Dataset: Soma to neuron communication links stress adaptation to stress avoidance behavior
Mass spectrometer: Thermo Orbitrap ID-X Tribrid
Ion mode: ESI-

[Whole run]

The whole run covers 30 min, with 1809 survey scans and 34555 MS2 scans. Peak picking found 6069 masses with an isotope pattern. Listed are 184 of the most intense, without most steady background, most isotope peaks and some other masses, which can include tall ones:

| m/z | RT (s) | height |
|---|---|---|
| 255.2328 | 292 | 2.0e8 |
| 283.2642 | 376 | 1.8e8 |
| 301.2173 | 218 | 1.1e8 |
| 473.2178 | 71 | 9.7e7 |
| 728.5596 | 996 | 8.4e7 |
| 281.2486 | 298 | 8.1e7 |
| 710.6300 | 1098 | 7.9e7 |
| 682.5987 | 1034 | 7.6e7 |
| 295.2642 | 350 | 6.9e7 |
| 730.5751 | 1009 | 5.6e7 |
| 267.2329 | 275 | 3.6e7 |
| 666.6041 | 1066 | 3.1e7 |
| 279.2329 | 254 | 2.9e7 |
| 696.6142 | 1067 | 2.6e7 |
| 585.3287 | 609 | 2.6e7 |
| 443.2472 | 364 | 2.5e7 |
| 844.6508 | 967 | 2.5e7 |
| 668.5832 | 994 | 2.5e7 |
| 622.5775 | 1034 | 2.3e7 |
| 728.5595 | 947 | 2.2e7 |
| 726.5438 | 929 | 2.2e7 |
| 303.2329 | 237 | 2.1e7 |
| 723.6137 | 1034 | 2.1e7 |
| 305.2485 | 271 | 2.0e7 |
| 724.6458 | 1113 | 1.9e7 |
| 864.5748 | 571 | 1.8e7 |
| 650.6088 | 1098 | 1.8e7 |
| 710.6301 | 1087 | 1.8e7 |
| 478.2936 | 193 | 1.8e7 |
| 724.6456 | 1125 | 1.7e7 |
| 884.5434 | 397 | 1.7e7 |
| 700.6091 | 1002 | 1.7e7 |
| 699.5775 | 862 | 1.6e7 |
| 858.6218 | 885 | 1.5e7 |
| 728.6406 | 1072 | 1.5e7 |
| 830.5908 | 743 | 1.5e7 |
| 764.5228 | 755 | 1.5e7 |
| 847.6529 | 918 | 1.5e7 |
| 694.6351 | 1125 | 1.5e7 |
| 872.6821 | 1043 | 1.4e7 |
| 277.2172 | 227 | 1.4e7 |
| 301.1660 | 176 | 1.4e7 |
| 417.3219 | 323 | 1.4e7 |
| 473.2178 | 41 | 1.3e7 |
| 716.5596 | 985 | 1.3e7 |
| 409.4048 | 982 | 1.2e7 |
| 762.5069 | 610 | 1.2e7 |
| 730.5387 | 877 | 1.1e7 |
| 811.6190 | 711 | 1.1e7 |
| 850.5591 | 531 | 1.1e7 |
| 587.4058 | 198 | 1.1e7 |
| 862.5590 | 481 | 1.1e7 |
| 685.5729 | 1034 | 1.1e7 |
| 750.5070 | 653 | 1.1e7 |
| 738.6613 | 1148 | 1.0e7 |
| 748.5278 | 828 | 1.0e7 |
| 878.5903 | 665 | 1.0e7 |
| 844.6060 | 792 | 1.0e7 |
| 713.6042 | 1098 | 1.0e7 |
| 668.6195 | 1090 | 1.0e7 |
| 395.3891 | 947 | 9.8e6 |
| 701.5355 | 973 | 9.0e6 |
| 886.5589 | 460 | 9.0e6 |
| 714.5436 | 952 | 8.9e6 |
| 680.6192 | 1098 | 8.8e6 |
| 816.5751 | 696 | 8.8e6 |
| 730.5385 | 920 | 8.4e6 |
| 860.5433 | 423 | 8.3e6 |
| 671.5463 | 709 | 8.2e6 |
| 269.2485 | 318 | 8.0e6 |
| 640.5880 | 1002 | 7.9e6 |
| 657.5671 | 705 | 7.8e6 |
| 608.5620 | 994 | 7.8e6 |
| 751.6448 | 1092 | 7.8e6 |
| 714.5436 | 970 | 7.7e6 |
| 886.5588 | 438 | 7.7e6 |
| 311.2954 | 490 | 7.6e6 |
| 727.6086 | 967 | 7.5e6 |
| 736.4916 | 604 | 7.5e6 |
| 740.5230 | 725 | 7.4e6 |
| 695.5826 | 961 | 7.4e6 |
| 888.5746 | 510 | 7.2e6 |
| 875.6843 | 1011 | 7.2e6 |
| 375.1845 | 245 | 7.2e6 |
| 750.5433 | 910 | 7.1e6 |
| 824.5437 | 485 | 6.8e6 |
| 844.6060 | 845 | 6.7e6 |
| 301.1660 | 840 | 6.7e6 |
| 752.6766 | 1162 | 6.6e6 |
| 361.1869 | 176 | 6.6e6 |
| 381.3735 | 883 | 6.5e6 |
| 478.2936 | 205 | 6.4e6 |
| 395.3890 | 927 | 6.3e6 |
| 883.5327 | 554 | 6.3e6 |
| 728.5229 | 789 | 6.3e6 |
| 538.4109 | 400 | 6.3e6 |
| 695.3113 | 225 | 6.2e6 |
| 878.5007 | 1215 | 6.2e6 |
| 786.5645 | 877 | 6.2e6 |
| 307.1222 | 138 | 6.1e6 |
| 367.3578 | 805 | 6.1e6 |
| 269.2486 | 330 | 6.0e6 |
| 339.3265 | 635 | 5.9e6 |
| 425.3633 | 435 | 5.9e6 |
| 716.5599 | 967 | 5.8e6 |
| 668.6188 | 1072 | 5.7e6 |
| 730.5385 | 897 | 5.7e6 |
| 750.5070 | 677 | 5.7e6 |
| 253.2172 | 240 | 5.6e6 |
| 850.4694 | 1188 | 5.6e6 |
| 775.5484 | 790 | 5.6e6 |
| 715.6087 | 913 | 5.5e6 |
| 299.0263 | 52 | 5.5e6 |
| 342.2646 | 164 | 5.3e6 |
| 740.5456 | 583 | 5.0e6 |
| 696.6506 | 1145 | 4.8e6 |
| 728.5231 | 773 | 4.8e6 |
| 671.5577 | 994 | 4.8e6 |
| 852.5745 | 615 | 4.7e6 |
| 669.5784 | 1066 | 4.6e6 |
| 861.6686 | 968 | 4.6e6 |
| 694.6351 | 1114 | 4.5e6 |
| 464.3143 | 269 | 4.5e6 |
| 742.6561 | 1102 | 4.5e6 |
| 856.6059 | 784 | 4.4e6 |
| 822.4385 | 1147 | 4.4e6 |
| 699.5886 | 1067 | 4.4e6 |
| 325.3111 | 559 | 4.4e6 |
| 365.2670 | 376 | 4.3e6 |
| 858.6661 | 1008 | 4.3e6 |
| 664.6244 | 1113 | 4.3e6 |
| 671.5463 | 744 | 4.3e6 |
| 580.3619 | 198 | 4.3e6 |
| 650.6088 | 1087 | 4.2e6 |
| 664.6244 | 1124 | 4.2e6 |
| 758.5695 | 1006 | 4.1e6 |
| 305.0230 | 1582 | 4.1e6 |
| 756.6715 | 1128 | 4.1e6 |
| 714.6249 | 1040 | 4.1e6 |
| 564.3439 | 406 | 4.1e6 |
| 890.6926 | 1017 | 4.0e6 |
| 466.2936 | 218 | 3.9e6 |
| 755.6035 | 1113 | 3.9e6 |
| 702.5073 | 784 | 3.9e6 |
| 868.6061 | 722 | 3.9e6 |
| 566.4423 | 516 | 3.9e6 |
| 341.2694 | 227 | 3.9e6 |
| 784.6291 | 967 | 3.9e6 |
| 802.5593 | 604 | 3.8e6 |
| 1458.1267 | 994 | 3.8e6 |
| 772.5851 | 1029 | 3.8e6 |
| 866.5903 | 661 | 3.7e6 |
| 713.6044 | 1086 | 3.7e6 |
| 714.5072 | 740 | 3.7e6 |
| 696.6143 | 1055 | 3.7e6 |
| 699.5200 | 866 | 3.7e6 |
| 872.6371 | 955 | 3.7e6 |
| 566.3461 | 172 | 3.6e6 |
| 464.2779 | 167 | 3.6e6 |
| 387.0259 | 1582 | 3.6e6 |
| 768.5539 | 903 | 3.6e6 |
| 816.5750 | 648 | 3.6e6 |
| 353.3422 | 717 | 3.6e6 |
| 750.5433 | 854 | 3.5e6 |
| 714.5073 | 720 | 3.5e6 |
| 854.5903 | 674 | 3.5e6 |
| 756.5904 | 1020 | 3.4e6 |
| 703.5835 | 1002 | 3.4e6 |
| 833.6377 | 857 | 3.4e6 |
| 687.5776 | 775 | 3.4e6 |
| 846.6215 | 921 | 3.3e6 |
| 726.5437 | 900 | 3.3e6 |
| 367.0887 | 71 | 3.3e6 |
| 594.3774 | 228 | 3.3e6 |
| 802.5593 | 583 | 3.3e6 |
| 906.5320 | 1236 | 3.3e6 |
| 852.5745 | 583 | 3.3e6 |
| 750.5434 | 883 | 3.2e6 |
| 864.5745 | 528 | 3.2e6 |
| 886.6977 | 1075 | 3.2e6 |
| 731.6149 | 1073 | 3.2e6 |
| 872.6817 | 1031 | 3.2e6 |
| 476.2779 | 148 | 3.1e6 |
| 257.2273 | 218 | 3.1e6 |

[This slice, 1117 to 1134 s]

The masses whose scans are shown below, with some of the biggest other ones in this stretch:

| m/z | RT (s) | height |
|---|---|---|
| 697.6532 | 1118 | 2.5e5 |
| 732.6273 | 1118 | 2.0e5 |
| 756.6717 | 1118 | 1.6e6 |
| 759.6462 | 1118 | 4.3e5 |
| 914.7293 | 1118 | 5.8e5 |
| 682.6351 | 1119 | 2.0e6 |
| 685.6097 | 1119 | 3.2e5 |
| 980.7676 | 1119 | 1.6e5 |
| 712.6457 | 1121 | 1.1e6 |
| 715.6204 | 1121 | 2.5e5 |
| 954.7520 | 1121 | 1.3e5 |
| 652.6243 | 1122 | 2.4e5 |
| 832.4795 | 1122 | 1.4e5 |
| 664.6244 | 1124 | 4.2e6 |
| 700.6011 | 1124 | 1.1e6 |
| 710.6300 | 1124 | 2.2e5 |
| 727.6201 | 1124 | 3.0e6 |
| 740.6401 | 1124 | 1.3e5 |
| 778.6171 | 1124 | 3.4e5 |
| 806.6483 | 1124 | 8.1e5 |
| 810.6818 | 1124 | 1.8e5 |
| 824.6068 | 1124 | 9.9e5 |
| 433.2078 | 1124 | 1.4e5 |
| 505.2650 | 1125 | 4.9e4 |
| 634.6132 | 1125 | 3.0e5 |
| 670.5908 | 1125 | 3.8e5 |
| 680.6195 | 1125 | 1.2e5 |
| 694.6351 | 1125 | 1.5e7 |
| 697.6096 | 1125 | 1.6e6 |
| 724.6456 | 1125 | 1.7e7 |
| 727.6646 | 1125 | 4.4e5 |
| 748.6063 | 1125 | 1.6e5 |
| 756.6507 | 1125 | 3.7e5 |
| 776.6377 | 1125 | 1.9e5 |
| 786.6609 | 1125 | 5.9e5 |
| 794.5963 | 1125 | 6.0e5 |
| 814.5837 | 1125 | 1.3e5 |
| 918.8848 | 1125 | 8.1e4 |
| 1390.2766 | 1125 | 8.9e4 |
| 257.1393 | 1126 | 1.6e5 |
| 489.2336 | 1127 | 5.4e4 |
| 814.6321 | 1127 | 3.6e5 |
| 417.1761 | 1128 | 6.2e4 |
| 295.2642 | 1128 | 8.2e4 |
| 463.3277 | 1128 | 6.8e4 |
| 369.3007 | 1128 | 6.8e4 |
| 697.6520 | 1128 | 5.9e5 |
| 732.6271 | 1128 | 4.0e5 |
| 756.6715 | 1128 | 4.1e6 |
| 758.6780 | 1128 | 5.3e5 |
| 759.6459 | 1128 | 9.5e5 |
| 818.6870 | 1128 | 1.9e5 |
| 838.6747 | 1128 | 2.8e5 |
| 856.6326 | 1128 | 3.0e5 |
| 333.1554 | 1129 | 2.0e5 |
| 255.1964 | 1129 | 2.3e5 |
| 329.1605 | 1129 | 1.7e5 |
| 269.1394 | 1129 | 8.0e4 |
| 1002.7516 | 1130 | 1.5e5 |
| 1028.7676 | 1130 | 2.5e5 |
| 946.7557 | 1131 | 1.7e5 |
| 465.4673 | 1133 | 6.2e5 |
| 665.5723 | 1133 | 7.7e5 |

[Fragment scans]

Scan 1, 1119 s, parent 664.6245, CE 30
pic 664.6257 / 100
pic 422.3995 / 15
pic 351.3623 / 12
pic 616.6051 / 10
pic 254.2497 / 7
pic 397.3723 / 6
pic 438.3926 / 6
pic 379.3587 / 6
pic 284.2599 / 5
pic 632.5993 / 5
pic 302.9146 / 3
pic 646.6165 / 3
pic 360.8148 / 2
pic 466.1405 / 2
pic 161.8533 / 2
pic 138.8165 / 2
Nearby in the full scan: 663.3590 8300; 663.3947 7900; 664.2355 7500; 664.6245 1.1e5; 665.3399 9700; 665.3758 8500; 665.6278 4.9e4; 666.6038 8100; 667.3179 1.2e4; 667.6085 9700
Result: Ion C42H82NO4-, likely [M-H]- of C42H83NO4; structure open.
Annotated peaks:
  m/z 664.6257 C42H82NO4- precursor
  m/z 632.5993 C41H78NO3- (CH4O lost)
  m/z 616.6051 C41H78NO2- (CH4O2 lost)
  m/z 422.3995 C27H52NO2-
  m/z 379.3587 C25H47O2-
  m/z 351.3623 C24H47O-
  m/z 284.2599 C17H34NO2-
  m/z 254.2497 C16H32NO-

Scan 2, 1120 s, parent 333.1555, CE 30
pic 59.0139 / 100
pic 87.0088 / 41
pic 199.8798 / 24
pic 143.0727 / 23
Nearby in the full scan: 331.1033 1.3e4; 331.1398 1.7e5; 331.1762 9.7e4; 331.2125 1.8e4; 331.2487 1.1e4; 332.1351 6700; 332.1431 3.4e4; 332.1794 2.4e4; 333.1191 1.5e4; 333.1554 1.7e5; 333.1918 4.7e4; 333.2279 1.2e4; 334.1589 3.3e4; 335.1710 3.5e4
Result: Tentative composition C15H25O8-.
Annotated peaks:
  m/z 87.0088 C3H3O3-
  m/z 59.0139 C2H3O2-

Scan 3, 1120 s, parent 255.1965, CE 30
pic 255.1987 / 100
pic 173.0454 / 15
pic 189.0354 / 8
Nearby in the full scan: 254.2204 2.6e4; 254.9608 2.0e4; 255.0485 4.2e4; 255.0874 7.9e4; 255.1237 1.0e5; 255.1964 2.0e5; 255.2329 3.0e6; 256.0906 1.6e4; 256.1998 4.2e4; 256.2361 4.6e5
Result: Tentative composition C15H27O3-. A better scan would help confirm this. The spectrum may be mixed.

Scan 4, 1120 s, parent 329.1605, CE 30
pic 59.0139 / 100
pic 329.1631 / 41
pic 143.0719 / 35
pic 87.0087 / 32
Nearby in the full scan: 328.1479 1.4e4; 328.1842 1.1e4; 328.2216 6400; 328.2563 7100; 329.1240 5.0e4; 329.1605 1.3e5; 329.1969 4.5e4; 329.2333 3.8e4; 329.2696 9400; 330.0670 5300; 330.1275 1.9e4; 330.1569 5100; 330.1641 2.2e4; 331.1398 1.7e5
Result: The ion is C16H25O7-. A better scan would help confirm this. The spectrum may be mixed.
Annotated peaks:
  m/z 329.1631 C16H25O7- precursor
  m/z 143.0719 C7H11O3- (C9H14O4 lost)
  m/z 87.0087 C3H3O3-
  m/z 59.0139 C2H3O2-

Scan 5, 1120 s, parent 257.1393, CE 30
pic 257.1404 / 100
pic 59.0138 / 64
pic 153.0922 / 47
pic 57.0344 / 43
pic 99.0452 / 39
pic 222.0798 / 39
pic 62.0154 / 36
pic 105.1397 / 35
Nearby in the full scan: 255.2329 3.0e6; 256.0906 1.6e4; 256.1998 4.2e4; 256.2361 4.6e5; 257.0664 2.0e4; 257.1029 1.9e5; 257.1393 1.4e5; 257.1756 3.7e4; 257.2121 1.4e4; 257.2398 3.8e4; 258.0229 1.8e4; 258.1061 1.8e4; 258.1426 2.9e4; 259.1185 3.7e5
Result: Tentative composition C13H21O5-. The spectrum may be mixed.
Annotated peaks:
  m/z 257.1404 C13H21O5- precursor
  m/z 153.0922 C9H13O2- (C4H8O3 lost)
  m/z 99.0452 C5H7O2- (C8H14O3 lost)
  m/z 59.0138 C2H3O2- (C11H18O3 lost)
  m/z 57.0344 C3H5O-

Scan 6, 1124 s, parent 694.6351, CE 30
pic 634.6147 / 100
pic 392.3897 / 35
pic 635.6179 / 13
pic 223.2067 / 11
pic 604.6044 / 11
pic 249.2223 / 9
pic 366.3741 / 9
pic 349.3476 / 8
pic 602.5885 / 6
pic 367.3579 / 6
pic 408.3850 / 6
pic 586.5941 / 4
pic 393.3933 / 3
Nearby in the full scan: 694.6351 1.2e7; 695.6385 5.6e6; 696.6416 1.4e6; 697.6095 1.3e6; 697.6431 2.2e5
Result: [M+CH3COO]- of C41H81NO3. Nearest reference: Cer 41:1;O2; the fit is partial. Only the total of carbons and double bonds is known. Compound class: ceramide.
Annotated peaks:
  m/z 634.6147 C41H80NO3- (C2H4O2 lost)
  m/z 604.6044 C40H78NO2- (C3H6O3 lost)
  m/z 586.5941 C40H76NO- (C3H8O4 lost)
  m/z 392.3897 C26H50NO-
  m/z 367.3579 C24H47O2-
  m/z 366.3741 C24H48NO-
  m/z 249.2223 C17H29O-
  m/z 223.2067 C15H27O-

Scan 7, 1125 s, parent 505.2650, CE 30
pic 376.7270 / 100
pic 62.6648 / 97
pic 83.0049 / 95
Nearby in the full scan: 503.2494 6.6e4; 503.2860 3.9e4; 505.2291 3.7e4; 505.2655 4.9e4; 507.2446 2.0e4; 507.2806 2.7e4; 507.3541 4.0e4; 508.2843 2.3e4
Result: Tentative composition C24H41O11-. This ion alone may not settle the call. Some main peaks are unassigned, so the spectrum may be mixed.

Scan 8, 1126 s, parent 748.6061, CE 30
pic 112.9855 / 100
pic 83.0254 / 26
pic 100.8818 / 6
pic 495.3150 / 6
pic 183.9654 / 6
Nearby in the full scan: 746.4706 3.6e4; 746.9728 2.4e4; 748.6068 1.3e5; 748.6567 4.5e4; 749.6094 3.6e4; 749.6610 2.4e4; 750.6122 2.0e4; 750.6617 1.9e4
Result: Comes out with scan 6, and the two masses fit one molecule, C41H81NO3, as [M+CH3COO]- there and [M+CF3COO]- here. Without that clue: Tentative composition C43H83NNaO7-. This ion alone may not settle the call.
Annotated peaks:
  m/z 112.9855 C2H2NaO4-

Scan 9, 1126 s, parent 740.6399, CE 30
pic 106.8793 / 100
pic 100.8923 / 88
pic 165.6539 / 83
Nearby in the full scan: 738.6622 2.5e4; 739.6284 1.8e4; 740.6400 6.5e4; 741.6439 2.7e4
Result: Tentative composition C44H86NO7-. This ion alone may not settle the call. Some main peaks are unassigned, so the spectrum may be mixed.

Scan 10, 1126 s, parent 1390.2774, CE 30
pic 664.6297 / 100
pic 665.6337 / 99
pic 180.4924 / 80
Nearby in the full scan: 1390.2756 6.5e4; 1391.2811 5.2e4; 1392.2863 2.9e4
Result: Tentative composition C86H169N2O10-. This ion alone may not settle the call. Some main peaks are unassigned, so the spectrum may be mixed.

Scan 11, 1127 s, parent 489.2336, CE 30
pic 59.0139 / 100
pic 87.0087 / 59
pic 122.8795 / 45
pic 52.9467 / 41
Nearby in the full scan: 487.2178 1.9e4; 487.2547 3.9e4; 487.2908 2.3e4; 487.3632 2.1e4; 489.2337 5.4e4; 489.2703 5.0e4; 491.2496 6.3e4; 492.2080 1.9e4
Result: Tentative composition C23H37O11-. A better scan would help confirm this.
Annotated peaks:
  m/z 87.0087 C3H3O3-
  m/z 59.0139 C2H3O2-

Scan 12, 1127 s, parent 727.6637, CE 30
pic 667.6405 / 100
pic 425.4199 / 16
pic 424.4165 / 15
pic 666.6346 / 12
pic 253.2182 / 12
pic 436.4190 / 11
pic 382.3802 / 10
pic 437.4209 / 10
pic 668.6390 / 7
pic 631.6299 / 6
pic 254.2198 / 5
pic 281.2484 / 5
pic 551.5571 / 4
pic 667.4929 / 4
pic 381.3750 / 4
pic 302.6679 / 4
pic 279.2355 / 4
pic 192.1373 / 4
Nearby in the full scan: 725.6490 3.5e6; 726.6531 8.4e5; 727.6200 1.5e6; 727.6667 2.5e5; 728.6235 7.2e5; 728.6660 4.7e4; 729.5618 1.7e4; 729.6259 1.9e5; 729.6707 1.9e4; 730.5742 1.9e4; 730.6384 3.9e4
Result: Tentative composition C44H88NO6-. What was isolated is the M+1 isotope of that ion. The spectrum may be mixed.

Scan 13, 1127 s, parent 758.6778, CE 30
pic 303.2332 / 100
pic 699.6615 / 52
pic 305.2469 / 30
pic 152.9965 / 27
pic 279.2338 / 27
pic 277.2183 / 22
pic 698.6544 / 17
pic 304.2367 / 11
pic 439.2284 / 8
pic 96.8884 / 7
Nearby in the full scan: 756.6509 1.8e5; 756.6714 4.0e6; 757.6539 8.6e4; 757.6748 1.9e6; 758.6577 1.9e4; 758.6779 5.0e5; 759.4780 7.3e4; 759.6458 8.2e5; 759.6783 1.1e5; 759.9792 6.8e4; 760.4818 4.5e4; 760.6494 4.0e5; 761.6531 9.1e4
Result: Likely the lipid Cer 43:0;O4 (C43H87NO5, [M+CH3COO]-). What was isolated is the M+2 isotope of that ion.

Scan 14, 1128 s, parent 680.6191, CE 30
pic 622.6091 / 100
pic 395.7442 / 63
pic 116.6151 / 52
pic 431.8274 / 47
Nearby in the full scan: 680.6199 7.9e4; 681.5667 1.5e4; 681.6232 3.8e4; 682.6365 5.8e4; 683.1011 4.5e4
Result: Elutes with scan 6, and together they fit one molecule, C41H81NO3, as [M+CH3COO]- there and [M+HCOO]- here. That would make the ion C42H82NO5-.

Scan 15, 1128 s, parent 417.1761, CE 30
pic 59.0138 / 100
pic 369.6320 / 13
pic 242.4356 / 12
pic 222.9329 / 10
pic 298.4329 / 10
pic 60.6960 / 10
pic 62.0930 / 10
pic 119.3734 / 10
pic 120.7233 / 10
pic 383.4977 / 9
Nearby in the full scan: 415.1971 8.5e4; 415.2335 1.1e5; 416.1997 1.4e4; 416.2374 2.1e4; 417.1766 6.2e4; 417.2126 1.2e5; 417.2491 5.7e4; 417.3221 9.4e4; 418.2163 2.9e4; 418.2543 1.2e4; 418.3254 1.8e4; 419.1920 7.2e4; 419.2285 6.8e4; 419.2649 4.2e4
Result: Tentative composition C19H29O10-. The spectrum may be mixed.
Annotated peaks:
  m/z 59.0138 C2H3O2-

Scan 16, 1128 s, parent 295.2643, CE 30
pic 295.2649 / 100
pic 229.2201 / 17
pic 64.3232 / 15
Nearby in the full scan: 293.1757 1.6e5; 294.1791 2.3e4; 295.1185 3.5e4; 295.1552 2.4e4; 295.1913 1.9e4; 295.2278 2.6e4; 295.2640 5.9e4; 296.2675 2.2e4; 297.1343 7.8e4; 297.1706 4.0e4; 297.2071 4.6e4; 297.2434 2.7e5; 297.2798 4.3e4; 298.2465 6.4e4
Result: Tentative composition C19H35O2-. A better scan would help confirm this. The spectrum may be mixed.

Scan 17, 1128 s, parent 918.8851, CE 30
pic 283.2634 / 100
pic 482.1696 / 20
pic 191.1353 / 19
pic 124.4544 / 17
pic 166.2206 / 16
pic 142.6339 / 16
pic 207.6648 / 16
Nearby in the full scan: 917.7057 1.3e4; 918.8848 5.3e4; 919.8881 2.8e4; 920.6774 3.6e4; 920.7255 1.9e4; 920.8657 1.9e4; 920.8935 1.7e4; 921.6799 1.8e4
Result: Ion C59H116NO5-, likely [M-H]- of C59H117NO5; structure open.

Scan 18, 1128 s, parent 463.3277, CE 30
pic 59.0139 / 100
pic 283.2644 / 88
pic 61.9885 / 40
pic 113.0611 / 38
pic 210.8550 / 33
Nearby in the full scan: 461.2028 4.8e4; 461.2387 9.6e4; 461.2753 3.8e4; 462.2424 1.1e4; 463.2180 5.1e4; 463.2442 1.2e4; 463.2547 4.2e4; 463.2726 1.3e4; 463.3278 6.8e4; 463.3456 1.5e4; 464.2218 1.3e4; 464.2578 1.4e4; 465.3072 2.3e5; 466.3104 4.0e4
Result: Tentative composition C24H47O8-. This ion alone may not settle the call. The spectrum may be mixed.
Annotated peaks:
  m/z 283.2644 C18H35O2- (C6H12O6 lost)
  m/z 113.0611 C6H9O2-
  m/z 59.0139 C2H3O2-

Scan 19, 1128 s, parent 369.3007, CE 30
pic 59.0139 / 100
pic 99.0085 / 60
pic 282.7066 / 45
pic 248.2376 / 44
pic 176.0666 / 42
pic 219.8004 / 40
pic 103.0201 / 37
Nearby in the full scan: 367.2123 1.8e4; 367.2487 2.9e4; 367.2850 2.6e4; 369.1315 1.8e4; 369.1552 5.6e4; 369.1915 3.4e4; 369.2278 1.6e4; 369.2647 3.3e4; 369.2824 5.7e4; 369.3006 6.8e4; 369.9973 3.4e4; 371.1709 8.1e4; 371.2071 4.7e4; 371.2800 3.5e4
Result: Tentative composition C22H41O4-. The spectrum may be mixed.

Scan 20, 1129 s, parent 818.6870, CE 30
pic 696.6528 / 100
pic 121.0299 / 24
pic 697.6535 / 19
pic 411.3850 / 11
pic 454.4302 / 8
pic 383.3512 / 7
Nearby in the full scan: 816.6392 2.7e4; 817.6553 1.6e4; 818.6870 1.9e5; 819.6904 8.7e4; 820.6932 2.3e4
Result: Tentative composition C50H92NO7-.
Annotated peaks:
  m/z 696.6528 C43H86NO5- (C7H6O2 lost)
  m/z 411.3850 C26H51O3-
  m/z 121.0299 C7H5O2-

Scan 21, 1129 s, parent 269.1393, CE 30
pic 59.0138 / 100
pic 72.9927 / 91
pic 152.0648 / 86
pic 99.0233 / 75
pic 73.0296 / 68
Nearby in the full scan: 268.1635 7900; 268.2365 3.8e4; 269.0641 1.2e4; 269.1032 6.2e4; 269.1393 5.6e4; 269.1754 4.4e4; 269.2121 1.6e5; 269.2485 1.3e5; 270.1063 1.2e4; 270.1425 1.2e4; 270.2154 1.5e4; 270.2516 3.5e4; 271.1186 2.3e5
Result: Tentative composition C14H21O5-. The spectrum may be mixed.
Annotated peaks:
  m/z 73.0296 C3H5O2- (C11H16O3 lost)
  m/z 72.9927 C2HO3- (C12H20O2 lost)
  m/z 59.0138 C2H3O2-

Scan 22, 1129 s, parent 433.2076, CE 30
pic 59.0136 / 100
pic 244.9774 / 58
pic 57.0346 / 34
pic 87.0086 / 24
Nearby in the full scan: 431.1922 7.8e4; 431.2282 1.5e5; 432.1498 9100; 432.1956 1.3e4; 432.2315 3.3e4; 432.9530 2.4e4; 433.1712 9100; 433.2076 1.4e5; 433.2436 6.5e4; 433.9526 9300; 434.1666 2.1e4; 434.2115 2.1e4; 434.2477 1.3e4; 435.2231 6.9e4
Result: Tentative composition C20H33O10-. A better scan would help confirm this.
Annotated peaks:
  m/z 87.0086 C3H3O3-
  m/z 59.0136 C2H3O2-
  m/z 57.0346 C3H5O-

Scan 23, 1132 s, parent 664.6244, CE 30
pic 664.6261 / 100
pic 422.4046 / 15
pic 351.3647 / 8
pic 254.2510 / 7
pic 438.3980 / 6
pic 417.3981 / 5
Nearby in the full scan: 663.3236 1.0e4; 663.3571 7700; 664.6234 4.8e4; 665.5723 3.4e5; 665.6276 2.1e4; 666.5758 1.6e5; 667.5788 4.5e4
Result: Tentative composition C42H82NO4-.

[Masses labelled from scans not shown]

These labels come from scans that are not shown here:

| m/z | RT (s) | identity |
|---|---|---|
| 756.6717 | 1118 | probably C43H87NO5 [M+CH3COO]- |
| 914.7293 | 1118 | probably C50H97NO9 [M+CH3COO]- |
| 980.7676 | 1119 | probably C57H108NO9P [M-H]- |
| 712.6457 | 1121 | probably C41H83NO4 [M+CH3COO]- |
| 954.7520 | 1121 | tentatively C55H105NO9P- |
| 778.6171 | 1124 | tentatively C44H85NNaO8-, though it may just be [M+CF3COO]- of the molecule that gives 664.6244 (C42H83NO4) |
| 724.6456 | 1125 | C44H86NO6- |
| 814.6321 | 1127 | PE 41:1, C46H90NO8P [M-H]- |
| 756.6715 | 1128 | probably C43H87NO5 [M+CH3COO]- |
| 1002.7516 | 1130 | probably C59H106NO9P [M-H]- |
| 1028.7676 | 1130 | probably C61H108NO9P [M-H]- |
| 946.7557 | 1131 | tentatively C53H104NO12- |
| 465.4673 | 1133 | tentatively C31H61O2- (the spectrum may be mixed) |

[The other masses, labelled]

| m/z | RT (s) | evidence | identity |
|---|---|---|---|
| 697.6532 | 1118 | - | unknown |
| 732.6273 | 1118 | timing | probably [M+Cl]- of the molecule that gives 756.6717 (C43H87NO5) |
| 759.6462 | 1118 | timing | probably [M+NO3]- of the molecule that gives 756.6717 (C43H87NO5) |
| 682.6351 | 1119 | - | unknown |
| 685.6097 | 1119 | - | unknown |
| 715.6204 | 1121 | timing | probably [M+NO3]- of the molecule that gives 712.6457 (C41H83NO4) |
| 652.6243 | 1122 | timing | probably [M-H]- of the molecule that gives 712.6457 (C41H83NO4) |
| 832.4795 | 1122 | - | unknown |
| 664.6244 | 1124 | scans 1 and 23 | probably C42H83NO4 [M-H]- |
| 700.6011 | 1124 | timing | probably [M+Cl]- of the molecule that gives 664.6244 (C42H83NO4) |
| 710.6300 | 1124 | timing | probably [M+HCOO]- of the molecule that gives 664.6244 (C42H83NO4) |
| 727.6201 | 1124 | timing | probably [M+NO3]- of the molecule that gives 664.6244 (C42H83NO4) |
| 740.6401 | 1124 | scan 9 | tentatively C44H86NO7- (the spectrum may be mixed) |
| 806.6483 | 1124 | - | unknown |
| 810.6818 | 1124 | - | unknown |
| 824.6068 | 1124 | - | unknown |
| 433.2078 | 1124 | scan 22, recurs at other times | tentatively C20H33O10- (perhaps background, or a peak's tail) |
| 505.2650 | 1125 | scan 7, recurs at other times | tentatively C24H41O11- (the spectrum may be mixed) (perhaps background, or a peak's tail) |
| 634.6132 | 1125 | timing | probably [M-H]- of the molecule that gives 694.6351 (tentatively Cer 41:1;O2 or an isomer) |
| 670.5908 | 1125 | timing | probably [M+Cl]- of the molecule that gives 694.6351 (tentatively Cer 41:1;O2 or an isomer) |
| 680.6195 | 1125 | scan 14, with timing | probably [M+HCOO]- of the molecule that gives 694.6351 (tentatively Cer 41:1;O2 or an isomer) |
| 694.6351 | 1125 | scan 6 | tentatively Cer 41:1;O2 or an isomer, C41H81NO3 [M+CH3COO]- |
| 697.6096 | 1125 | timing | probably [M+NO3]- of the molecule that gives 694.6351 (tentatively Cer 41:1;O2 or an isomer) |
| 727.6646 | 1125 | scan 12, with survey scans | probably an isotope peak of 724.6456 |
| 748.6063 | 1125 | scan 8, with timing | tentatively C43H83NNaO7-, though it may just be [M+CF3COO]- of the molecule that gives 694.6351 (tentatively Cer 41:1;O2 or an isomer) |
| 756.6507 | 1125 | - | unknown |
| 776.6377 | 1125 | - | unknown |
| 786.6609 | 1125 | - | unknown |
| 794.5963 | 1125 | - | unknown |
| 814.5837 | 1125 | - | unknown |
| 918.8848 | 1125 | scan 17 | probably C59H117NO5 [M-H]- |
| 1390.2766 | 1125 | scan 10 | tentatively C86H169N2O10- (the spectrum may be mixed) |
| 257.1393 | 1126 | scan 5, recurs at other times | tentatively C13H21O5- (the spectrum may be mixed) (perhaps background, or a peak's tail) |
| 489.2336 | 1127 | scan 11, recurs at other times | tentatively C23H37O11- (perhaps background, or a peak's tail) |
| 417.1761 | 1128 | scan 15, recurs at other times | tentatively C19H29O10- (the spectrum may be mixed) (perhaps background, or a peak's tail) |
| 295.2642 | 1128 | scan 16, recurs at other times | tentatively C19H35O2- (the spectrum may be mixed) (perhaps background, or a peak's tail) |
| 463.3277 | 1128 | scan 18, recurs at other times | tentatively C24H47O8- (the spectrum may be mixed) (perhaps background, or a peak's tail) |
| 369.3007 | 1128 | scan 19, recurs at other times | tentatively C22H41O4- (the spectrum may be mixed) (perhaps background, or a peak's tail) |
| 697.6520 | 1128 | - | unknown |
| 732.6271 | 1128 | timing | probably [M+Cl]- of the molecule that gives 756.6715 (C43H87NO5) |
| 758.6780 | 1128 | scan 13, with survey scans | probably an isotope peak of 756.6715 |
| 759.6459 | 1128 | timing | probably [M+NO3]- of the molecule that gives 756.6715 (C43H87NO5) |
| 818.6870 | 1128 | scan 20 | tentatively C50H92NO7- |
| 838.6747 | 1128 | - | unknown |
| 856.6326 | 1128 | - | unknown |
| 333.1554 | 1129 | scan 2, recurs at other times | tentatively C15H25O8- (perhaps background, or a peak's tail) |
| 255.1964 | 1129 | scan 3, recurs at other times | tentatively C15H27O3- (the spectrum may be mixed) (perhaps background, or a peak's tail) |
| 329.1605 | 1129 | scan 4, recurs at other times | probably C16H25O7- (the spectrum may be mixed) (perhaps background, or a peak's tail) |
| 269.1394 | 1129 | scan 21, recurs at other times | tentatively C14H21O5- (the spectrum may be mixed) (perhaps background, or a peak's tail) |
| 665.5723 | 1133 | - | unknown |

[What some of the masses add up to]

- At 1118 s, 3 masses probably come from one molecule, C43H87NO5: 756.6717 [M+CH3COO]-, 732.6273 [M+Cl]- and 759.6462 [M+NO3]-.
- At 1121 s, 3 masses probably come from one molecule, C41H83NO4: 712.6457 [M+CH3COO]-, 652.6243 [M-H]- and 715.6204 [M+NO3]-.
- At 1124 s, 4 masses probably come from one molecule, C42H83NO4: 664.6244 [M-H]-, 710.6300 [M+HCOO]-, 700.6011 [M+Cl]- and 727.6201 [M+NO3]-.
- At 1125 s, 5 masses probably come from one molecule, tentatively Cer 41:1;O2 or an isomer (C41H81NO3): 694.6351 [M+CH3COO]-, 634.6132 [M-H]-, 680.6195 [M+HCOO]-, 670.5908 [M+Cl]- and 697.6096 [M+NO3]-.
- At 1128 s, 3 masses probably come from one molecule, C43H87NO5: 756.6715 [M+CH3COO]-, 732.6271 [M+Cl]- and 759.6459 [M+NO3]-.